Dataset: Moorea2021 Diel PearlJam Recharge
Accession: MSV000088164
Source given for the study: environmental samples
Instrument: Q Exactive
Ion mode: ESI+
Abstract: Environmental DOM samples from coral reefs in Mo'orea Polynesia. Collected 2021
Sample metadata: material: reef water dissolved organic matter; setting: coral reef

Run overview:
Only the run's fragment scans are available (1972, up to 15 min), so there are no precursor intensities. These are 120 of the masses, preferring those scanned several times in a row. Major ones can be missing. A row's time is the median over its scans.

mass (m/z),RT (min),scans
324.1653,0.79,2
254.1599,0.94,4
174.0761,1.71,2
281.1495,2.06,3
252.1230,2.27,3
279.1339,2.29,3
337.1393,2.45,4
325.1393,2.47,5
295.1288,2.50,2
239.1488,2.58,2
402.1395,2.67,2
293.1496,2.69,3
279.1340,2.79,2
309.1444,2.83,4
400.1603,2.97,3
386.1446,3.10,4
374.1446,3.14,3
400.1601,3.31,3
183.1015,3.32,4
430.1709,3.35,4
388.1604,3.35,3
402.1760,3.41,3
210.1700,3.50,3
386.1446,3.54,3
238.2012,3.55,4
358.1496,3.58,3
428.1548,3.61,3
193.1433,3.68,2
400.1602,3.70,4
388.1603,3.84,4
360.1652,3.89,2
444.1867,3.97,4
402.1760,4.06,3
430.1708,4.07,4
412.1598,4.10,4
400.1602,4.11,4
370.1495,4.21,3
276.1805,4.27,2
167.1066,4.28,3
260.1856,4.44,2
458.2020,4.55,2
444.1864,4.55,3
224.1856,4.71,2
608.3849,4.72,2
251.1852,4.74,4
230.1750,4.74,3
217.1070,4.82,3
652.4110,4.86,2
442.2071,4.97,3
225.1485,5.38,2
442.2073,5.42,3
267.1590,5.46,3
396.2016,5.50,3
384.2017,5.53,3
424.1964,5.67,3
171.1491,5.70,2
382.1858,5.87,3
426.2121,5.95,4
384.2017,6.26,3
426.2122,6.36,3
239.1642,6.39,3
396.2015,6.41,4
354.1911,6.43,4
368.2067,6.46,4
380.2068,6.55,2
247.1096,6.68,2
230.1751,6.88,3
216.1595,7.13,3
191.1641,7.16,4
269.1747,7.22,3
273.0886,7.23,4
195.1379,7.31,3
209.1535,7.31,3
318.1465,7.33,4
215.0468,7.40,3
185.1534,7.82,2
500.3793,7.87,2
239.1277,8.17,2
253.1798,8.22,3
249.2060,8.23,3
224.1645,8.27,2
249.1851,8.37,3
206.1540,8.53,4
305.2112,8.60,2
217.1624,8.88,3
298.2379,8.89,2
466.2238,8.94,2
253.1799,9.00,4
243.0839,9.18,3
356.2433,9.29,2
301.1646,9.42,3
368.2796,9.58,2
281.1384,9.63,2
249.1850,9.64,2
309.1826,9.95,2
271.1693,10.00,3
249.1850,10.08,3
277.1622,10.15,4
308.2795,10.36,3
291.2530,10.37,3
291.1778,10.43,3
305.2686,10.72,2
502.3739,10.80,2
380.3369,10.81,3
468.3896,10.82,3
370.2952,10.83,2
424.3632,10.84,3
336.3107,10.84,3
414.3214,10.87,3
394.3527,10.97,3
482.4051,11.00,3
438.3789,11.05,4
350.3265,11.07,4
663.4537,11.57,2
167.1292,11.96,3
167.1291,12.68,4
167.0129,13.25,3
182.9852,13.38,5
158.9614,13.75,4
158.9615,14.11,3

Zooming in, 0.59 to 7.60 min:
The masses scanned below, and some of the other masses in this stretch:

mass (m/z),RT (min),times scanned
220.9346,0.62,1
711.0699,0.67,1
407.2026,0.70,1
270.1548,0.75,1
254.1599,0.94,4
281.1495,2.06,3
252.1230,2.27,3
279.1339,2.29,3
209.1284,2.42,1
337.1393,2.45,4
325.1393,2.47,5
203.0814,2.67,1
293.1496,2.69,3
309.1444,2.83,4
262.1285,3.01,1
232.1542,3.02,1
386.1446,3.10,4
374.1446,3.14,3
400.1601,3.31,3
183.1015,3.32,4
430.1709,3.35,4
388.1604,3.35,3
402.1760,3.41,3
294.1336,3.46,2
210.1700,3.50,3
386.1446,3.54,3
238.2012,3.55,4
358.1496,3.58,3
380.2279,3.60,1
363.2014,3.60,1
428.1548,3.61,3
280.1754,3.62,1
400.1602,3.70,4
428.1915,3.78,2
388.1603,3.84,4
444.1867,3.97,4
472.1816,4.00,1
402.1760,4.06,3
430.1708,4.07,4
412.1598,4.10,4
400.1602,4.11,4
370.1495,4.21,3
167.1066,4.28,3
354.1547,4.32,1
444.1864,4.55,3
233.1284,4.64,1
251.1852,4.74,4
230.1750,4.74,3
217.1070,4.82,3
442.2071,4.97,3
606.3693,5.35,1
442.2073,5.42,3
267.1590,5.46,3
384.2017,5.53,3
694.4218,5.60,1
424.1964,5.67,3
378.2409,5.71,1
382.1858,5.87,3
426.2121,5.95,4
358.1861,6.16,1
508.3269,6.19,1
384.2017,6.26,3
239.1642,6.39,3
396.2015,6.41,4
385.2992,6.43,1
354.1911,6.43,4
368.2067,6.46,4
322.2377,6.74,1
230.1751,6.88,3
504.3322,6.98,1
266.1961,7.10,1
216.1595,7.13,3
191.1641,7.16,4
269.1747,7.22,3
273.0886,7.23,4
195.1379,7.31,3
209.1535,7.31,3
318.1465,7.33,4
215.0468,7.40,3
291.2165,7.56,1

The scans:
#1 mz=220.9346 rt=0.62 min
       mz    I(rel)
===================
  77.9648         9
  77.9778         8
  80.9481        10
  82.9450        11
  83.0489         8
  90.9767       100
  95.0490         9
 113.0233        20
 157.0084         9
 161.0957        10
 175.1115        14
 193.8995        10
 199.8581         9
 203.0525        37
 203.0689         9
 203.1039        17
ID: Formula: undetermined. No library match.

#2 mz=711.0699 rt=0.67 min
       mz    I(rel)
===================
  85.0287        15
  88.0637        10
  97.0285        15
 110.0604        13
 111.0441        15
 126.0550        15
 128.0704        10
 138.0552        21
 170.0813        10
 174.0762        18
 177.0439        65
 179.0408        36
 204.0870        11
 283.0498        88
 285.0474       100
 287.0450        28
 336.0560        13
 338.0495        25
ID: Low-mass fragments fit 174.0762 C7H12NO4+, 170.0813 C8H12NO3+, 138.0552 C7H8NO2+, 128.0704 C6H10NO2+, 126.0550 C6H8NO2+, 111.0441 C6H7O2+, 110.0604 C6H8NO+, 97.0285 C5H5O2+, 85.0287 C4H5O2+. Formula: undetermined. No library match.

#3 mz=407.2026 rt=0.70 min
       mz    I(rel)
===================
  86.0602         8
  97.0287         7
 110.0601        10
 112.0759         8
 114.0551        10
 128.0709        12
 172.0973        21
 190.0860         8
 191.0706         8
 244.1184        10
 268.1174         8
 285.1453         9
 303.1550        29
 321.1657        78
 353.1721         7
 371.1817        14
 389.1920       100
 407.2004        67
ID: Formula C17H30N2O9 ([M+H]+), rings plus double bonds: 4. No structure assigned.
Peak formulas, by exact mass:
- 407.2004 precursor
- 389.1920 C17H29N2O8+ loss of H2O
- 371.1817 C17H27N2O7+ loss of 2 H2O
- 321.1657 C13H25N2O7+ loss of C4H6O2
- 303.1550 C13H23N2O6+
- 285.1453 C13H21N2O5+
- 244.1184 C11H18NO5+
- 191.0706 C11H11O3+
- 190.0860 C11H12NO2+
- 172.0973 C8H14NO3+
- 128.0709 C6H10NO2+
- 114.0551 C5H8NO2+
- 112.0759 C6H10NO+
- 110.0601 C6H8NO+
- 97.0287 C5H5O2+
- 86.0602 C4H8NO+

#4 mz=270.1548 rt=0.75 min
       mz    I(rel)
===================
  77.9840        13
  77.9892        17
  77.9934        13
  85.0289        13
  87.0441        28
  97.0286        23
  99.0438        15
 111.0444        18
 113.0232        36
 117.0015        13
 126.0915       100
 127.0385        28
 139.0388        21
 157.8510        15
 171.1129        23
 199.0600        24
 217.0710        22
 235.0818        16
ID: Low-mass fragments fit 171.1129 C8H15N2O2+. Ranked ion formulas (unconfirmed): C10H24NO7+ 0.46. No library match.

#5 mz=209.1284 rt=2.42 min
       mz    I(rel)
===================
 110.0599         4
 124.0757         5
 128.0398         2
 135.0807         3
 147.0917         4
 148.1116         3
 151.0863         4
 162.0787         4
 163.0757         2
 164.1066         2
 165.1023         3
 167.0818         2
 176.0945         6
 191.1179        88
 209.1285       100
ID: The ion is C11H17N2O2+.
Peak formulas, by exact mass:
- 209.1285 precursor
- 191.1179 C11H15N2O+ loss of H2O
- 151.0863 C8H11N2O+ loss of C3H6O
- 147.0917 C9H11N2+ loss of C2H6O2
- 124.0757 C7H10NO+ loss of C4H7NO
- 110.0599 C6H8NO+ loss of C5H9NO

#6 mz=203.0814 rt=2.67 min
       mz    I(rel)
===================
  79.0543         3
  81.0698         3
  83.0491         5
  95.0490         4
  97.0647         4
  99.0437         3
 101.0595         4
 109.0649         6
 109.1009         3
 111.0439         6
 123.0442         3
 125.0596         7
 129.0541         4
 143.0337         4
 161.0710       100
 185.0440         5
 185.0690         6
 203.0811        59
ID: The ion is C11H11N2O2+.
Peak formulas, by exact mass:
- 203.0811 precursor
- 161.0710 C9H9N2O+ loss of C2H2O
- 125.0596 C7H9O2+ loss of C4H2N2
- 111.0439 C6H7O2+ loss of C5H4N2
- 109.0649 C7H9O+ loss of C4H2N2O
- 83.0491 C5H7O+

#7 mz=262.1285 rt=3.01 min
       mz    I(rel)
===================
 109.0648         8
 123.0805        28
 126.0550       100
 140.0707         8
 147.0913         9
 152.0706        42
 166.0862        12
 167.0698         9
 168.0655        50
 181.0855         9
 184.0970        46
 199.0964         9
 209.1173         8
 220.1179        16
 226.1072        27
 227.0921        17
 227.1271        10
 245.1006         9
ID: Likely formula C11H19NO6 ([M+H]+, ion C11H20NO6+).
Peak formulas, by exact mass:
- 227.0921 C11H15O5+ loss of H2O + NH3
- 226.1072 C11H16NO4+ loss of 2 H2O
- 220.1179 C9H18NO5+ loss of C2H2O
- 199.0964 C10H15O4+ loss of CH5NO2
- 184.0970 C9H14NO3+ loss of C2H6O3
- 181.0855 C10H13O3+
- 168.0655 C8H10NO3+
- 167.0698 C9H11O3+
- 166.0862 C9H12NO2+
- 152.0706 C8H10NO2+
- 140.0707 C7H10NO2+
- 126.0550 C6H8NO2+
- 123.0805 C8H11O+
- 109.0648 C7H9O+

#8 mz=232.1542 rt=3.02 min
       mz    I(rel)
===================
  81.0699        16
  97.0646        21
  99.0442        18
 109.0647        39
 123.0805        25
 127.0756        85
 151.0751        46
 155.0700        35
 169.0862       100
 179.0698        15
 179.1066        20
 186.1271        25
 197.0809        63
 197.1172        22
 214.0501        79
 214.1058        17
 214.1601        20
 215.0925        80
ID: Likely formula C11H18O4 ([M+NH4]+, ion C11H22NO4+).
Peak formulas, by exact mass:
- 197.1172 C11H17O3+ loss of H2O + NH3
- 179.1066 C11H15O2+ loss of 2 H2O + NH3
- 169.0862 C9H13O3+
- 155.0700 C8H11O3+
- 151.0751 C9H11O2+
- 127.0756 C7H11O2+
- 123.0805 C8H11O+
- 109.0647 C7H9O+
- 99.0442 C5H7O2+
- 97.0646 C6H9O+
- 81.0699 C6H9+

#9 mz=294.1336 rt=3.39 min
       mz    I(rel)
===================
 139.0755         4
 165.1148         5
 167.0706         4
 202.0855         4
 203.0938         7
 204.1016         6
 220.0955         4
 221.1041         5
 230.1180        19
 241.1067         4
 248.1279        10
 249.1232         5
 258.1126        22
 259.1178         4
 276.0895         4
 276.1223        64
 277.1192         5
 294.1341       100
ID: Likely formula C15H19NO5 ([M+H]+, ion C15H20NO5+).
Peak formulas, by exact mass:
- 294.1341 precursor
- 276.1223 C15H18NO4+ loss of H2O
- 258.1126 C15H16NO3+ loss of 2 H2O
- 248.1279 C14H18NO3+ loss of CH2O2
- 241.1067 C12H17O5+ loss of C3H3N
- 230.1180 C14H16NO2+ loss of CH2O2 + H2O
- 204.1016 C12H14NO2+ loss of C3H6O3
- 203.0938 C12H13NO2+•
- 202.0855 C12H12NO2+ loss of C3H8O3
- 167.0706 C9H11O3+
- 139.0755 C8H11O2+

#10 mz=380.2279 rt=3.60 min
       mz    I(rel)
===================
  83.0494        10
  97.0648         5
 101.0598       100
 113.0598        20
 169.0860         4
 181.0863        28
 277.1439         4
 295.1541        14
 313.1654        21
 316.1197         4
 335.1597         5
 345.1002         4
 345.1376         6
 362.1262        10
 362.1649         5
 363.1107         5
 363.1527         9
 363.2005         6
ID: Likely formula C17H30O8 ([M+NH4]+, ion C17H34NO8+).
Peak formulas, by exact mass:
- 363.2005 C17H31O8+ loss of NH3
- 313.1654 C16H25O6+
- 295.1541 C16H23O5+
- 277.1439 C16H21O4+
- 181.0863 C10H13O3+
- 169.0860 C9H13O3+
- 113.0598 C6H9O2+
- 101.0598 C5H9O2+
- 97.0648 C6H9O+
- 83.0494 C5H7O+

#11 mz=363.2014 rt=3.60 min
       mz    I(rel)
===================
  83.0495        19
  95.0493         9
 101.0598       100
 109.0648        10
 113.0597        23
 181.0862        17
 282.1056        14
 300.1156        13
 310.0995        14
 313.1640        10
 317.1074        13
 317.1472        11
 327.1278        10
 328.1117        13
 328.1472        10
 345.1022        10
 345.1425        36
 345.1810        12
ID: Elutes with scan 10, and the two masses fit one molecule, C17H30O8, as [M+NH4]+ there and [M+H]+ here. From this scan alone: Low-mass fragments fit 113.0597 C6H9O2+, 109.0648 C7H9O+, 101.0598 C5H9O2+, 95.0493 C6H7O+, 83.0495 C5H7O+. Formula: undetermined. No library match.

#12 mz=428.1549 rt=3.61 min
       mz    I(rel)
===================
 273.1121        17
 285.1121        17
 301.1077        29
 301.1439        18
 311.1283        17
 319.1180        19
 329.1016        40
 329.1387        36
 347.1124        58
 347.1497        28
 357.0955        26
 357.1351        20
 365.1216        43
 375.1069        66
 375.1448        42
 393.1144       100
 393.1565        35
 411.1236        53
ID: Likely formula C19H22O10 ([M+NH4]+, ion C19H26NO10+).
Peak formulas, by exact mass:
- 375.1069 C19H19O8+ loss of 2 H2O + NH3
- 347.1124 C18H19O7+
- 329.1016 C18H17O6+
- 319.1180 C17H19O6+
- 301.1439 C18H21O4+
- 301.1077 C17H17O5+
- 285.1121 C17H17O4+
- 273.1121 C16H17O4+

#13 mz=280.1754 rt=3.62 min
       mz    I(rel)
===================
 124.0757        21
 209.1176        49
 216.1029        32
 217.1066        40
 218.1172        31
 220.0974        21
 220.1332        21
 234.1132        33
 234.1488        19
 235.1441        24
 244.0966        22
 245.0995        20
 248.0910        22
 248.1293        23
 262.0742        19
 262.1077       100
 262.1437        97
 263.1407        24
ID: Tentative composition C12H26NO6+. This spectrum alone may not be enough to confirm it.

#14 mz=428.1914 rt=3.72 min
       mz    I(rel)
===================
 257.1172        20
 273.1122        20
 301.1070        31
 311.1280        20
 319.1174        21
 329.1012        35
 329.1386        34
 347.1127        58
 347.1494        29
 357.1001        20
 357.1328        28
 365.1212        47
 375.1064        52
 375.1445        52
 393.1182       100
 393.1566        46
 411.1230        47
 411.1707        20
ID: Likely formula C20H26O9 ([M+NH4]+, ion C20H30NO9+).
Peak formulas, by exact mass:
- 375.1445 C20H23O7+ loss of 2 H2O + NH3
- 357.1328 C20H21O6+
- 347.1494 C19H23O6+
- 347.1127 C18H19O7+
- 329.1386 C19H21O5+
- 329.1012 C18H17O6+
- 319.1174 C17H19O6+
- 311.1280 C19H19O4+
- 301.1070 C17H17O5+

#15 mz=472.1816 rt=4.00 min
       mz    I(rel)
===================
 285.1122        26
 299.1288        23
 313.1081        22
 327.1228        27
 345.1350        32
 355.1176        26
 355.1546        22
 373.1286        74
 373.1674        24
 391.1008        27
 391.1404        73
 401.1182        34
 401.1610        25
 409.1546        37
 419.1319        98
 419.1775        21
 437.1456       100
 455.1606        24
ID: Likely formula C21H26O11 ([M+NH4]+, ion C21H30NO11+).
Peak formulas, by exact mass:
- 437.1456 C21H25O10+ loss of H2O + NH3
- 373.1286 C20H21O7+
- 355.1176 C20H19O6+
- 327.1228 C19H19O5+
- 313.1081 C18H17O5+
- 299.1288 C18H19O4+

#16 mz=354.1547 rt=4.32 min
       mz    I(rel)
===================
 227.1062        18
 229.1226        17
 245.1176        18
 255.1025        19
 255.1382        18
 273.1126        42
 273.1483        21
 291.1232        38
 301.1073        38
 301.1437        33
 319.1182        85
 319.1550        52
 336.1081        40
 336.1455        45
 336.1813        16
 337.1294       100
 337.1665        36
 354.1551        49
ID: The ion is C17H24NO7+.
Peak formulas, by exact mass:
- 354.1551 precursor
- 337.1294 C17H21O7+ loss of NH3
- 319.1182 C17H19O6+ loss of H2O + NH3
- 301.1073 C17H17O5+ loss of 2 H2O + NH3
- 291.1232 C16H19O5+ loss of CH5NO2
- 273.1126 C16H17O4+
- 255.1025 C16H15O3+
- 245.1176 C15H17O3+
- 229.1226 C15H17O2+
- 227.1062 C15H15O2+

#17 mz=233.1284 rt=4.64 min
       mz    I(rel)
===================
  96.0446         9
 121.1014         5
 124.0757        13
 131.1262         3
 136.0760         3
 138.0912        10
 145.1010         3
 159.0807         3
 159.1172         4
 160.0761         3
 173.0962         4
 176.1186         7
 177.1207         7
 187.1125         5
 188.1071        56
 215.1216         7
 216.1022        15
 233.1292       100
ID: The ion is C13H17N2O2+.
Peak formulas, by exact mass:
- 233.1292 precursor
- 216.1022 C13H14NO2+ loss of NH3
- 188.1071 C12H14NO+ loss of CH3NO
- 173.0962 C12H13O+ loss of CH4N2O
- 160.0761 C10H10NO+ loss of C3H7NO
- 159.1172 C12H15+ loss of CH2N2O2
- 159.0807 C11H11O+ loss of C2H6N2O
- 145.1010 C11H13+ loss of C2H4N2O2
- 138.0912 C8H12NO+ loss of C5H5NO
- 136.0760 C8H10NO+ loss of C5H7NO
- 124.0757 C7H10NO+
- 121.1014 C9H13+
- 96.0446 C5H6NO+

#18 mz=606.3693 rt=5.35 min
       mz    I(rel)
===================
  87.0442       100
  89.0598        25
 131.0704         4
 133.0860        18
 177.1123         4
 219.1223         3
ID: Likely formula C26H52O14 ([M+NH4]+, ion C26H56NO14+).
Candidates for C26H52O14 [M+NH4]+, with the chance of each:
- CC(=O)OCCOCCOCCOCCOCCOCCOCCOCCOCCOCCOCCOCCO (in silico): 23%
- other: 77%
Peak formulas, by exact mass:
- 177.1123 C8H17O4+
- 133.0860 C6H13O3+
- 131.0704 C6H11O3+
- 89.0598 C4H9O2+
- 87.0442 C4H7O2+

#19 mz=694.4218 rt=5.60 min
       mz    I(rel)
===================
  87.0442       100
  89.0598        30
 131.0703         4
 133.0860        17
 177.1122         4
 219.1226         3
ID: Likely formula C30H60O16 ([M+NH4]+, ion C30H64NO16+).
Candidates for C30H60O16 [M+NH4]+, with the chance of each:
- CC(=O)OCCOCCOCCOCCOCCOCCOCCOCCOCCOCCOCCOCCOCCOCCO (in silico): 18%
- other: 82%
Peak formulas, by exact mass:
- 177.1122 C8H17O4+
- 133.0860 C6H13O3+
- 131.0703 C6H11O3+
- 89.0598 C4H9O2+
- 87.0442 C4H7O2+

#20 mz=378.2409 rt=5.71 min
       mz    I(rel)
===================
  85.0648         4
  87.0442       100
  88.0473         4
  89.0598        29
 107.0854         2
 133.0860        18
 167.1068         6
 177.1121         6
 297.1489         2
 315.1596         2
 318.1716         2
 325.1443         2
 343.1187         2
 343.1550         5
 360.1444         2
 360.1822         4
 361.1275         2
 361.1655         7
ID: Low-mass fragments fit 167.1068 C10H15O2+, 133.0860 C6H13O3+, 89.0598 C4H9O2+, 87.0442 C4H7O2+. Ranked ion formulas (unconfirmed): C18H37NO5P+ 0.20. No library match.

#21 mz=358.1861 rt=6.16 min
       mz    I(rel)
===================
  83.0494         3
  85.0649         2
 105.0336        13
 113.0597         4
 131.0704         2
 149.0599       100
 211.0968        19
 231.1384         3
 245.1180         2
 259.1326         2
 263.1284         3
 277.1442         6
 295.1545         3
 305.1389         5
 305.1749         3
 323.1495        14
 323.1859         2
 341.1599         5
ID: Likely formula C17H24O7 ([M+NH4]+, ion C17H28NO7+).
Peak formulas, by exact mass:
- 341.1599 C17H25O7+ loss of NH3
- 323.1495 C17H23O6+ loss of H2O + NH3
- 305.1389 C17H21O5+ loss of 2 H2O + NH3
- 277.1442 C16H21O4+
- 211.0968 C11H15O4+
- 149.0599 C9H9O2+
- 113.0597 C6H9O2+
- 105.0336 C7H5O+

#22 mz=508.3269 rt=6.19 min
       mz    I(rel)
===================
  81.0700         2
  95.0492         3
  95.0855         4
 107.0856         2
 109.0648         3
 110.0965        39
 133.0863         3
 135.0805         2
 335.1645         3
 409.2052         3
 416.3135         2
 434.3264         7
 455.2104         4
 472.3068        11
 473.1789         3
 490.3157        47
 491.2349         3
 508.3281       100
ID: The ion is C28H46NO7+.
Peak formulas, by exact mass:
- 508.3281 precursor
- 490.3157 C28H44NO6+ loss of H2O
- 472.3068 C28H42NO5+ loss of 2 H2O
- 434.3264 C26H44NO4+ loss of C2H2O3
- 135.0805 C9H11O+
- 110.0965 C7H12N+
- 109.0648 C7H9O+
- 107.0856 C8H11+
- 95.0855 C7H11+
- 95.0492 C6H7O+
- 81.0700 C6H9+

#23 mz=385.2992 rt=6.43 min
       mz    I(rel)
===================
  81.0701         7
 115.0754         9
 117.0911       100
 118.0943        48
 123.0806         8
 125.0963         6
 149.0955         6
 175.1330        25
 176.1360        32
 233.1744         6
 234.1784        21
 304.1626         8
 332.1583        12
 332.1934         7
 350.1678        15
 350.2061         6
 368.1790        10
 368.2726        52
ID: Losses from the precursor: NH3 to 368.2726. Low-mass fragments fit 125.0963 C8H13O+, 123.0806 C8H11O+, 117.0911 C6H13O2+, 115.0754 C6H11O2+, 81.0701 C6H9+. Formula: undetermined. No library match.

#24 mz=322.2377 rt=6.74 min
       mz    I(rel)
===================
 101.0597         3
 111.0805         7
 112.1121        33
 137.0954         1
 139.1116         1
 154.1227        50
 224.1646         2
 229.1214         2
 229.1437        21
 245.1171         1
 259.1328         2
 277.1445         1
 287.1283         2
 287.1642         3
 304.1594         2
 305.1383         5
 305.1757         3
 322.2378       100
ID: The ion is C19H32NO3+.
Peak formulas, by exact mass:
- 322.2378 precursor
- 224.1646 C13H22NO2+ loss of C6H10O
- 154.1227 C9H16NO+
- 112.1121 C7H14N+
- 111.0805 C7H11O+
- 101.0597 C5H9O2+

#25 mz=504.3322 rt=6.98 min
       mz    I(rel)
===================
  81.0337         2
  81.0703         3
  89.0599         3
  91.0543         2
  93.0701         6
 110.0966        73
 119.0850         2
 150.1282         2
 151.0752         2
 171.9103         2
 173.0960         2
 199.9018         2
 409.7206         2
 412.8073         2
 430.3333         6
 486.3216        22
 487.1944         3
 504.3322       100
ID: The ion is C29H46NO6+.
Peak formulas, by exact mass:
- 504.3322 precursor
- 486.3216 C29H44NO5+ loss of H2O
- 110.0966 C7H12N+
- 93.0701 C7H9+

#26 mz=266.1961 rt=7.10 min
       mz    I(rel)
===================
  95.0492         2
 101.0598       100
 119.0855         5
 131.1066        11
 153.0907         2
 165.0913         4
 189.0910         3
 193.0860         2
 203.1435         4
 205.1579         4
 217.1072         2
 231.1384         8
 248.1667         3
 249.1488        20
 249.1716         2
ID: Tentative composition C12H28NO5+.
Peak formulas, by exact mass:
- 131.1066 C7H15O2+
- 119.0855 C9H11+
- 101.0598 C5H9O2+

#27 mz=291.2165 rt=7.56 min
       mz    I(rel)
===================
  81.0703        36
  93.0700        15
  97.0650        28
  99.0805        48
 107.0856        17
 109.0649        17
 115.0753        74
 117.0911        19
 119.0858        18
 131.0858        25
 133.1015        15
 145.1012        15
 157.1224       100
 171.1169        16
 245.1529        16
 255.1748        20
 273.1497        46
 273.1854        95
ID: The ion is C15H31O5+. Another ion of the same compound would help confirm this.
Peak formulas, by exact mass:
- 157.1224 C9H17O2+
- 145.1012 C11H13+
- 133.1015 C10H13+
- 131.0858 C10H11+
- 119.0858 C9H11+
- 117.0911 C6H13O2+
- 115.0753 C6H11O2+
- 109.0649 C7H9O+
- 107.0856 C8H11+
- 99.0805 C6H11O+
- 97.0650 C6H9O+
- 93.0700 C7H9+
- 81.0703 C6H9+

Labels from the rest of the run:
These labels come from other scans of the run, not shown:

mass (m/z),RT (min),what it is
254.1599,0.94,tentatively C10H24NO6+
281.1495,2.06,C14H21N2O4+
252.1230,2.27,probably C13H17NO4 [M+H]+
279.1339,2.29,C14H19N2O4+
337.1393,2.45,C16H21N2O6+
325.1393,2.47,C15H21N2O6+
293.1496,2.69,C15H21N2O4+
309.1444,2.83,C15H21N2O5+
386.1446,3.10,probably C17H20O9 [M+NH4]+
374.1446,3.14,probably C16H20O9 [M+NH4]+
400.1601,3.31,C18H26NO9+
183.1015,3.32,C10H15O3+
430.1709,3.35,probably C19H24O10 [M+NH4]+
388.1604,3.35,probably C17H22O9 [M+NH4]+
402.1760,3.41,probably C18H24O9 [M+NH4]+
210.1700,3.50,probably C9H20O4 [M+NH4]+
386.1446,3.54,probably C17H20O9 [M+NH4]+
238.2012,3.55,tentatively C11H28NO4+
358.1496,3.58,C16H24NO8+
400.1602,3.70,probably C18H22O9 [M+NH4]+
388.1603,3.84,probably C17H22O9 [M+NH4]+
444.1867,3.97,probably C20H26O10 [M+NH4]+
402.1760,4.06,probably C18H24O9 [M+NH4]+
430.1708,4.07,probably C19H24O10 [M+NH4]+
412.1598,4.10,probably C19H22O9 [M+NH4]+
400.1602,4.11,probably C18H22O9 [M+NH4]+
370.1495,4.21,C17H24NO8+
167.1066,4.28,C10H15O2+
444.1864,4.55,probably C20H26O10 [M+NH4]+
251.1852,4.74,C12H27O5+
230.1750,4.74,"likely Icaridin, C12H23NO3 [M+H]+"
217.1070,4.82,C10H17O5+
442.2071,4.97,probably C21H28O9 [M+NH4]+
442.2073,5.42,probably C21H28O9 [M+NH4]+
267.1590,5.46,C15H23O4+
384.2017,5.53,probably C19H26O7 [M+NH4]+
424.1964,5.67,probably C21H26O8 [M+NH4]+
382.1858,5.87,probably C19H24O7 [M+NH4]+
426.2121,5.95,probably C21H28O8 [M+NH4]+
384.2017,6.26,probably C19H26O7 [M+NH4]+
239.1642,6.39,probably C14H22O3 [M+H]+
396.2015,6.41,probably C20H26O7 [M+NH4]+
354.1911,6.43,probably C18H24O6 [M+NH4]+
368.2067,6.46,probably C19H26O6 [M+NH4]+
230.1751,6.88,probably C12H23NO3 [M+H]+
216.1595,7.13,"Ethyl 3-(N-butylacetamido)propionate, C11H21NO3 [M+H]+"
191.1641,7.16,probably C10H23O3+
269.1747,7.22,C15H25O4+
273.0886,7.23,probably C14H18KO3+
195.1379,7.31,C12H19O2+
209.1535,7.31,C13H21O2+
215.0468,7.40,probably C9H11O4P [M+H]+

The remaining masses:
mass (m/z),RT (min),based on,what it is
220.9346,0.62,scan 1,not assigned
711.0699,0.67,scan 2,not assigned
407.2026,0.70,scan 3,probably C17H30N2O9 [M+H]+
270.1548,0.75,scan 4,not assigned
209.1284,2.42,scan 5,C11H17N2O2+
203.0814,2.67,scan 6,C11H11N2O2+
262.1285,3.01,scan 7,probably C11H19NO6 [M+H]+
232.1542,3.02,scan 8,probably C11H18O4 [M+NH4]+
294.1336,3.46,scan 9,probably C15H19NO5 [M+H]+
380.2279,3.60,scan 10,probably C17H30O8 [M+NH4]+
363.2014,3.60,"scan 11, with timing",probably [M+H]+ of the molecule that gives 380.2279 (C17H30O8)
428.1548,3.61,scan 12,probably C19H22O10 [M+NH4]+
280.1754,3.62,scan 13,tentatively C12H26NO6+
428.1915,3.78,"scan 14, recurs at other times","probably C20H26O9 [M+NH4]+ (perhaps background, or a peak's tail)"
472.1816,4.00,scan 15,probably C21H26O11 [M+NH4]+
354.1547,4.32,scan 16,C17H24NO7+
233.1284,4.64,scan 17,C13H17N2O2+
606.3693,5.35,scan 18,"probably C26H52O14 [M+NH4]+, in a PEG-type series, so probably a contaminant"
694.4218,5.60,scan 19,"probably C30H60O16 [M+NH4]+, in a PEG-type series, so probably a contaminant"
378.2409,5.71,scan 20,not assigned
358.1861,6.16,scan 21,probably C17H24O7 [M+NH4]+
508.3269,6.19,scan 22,C28H46NO7+
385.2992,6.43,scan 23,not assigned
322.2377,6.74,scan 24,C19H32NO3+
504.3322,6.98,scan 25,C29H46NO6+
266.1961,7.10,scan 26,tentatively C12H28NO5+
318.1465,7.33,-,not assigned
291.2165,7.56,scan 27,probably C15H31O5+

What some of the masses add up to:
- At 3.60 min, 2 masses probably come from one molecule, C17H30O8: 380.2279 [M+NH4]+ and 363.2014 [M+H]+.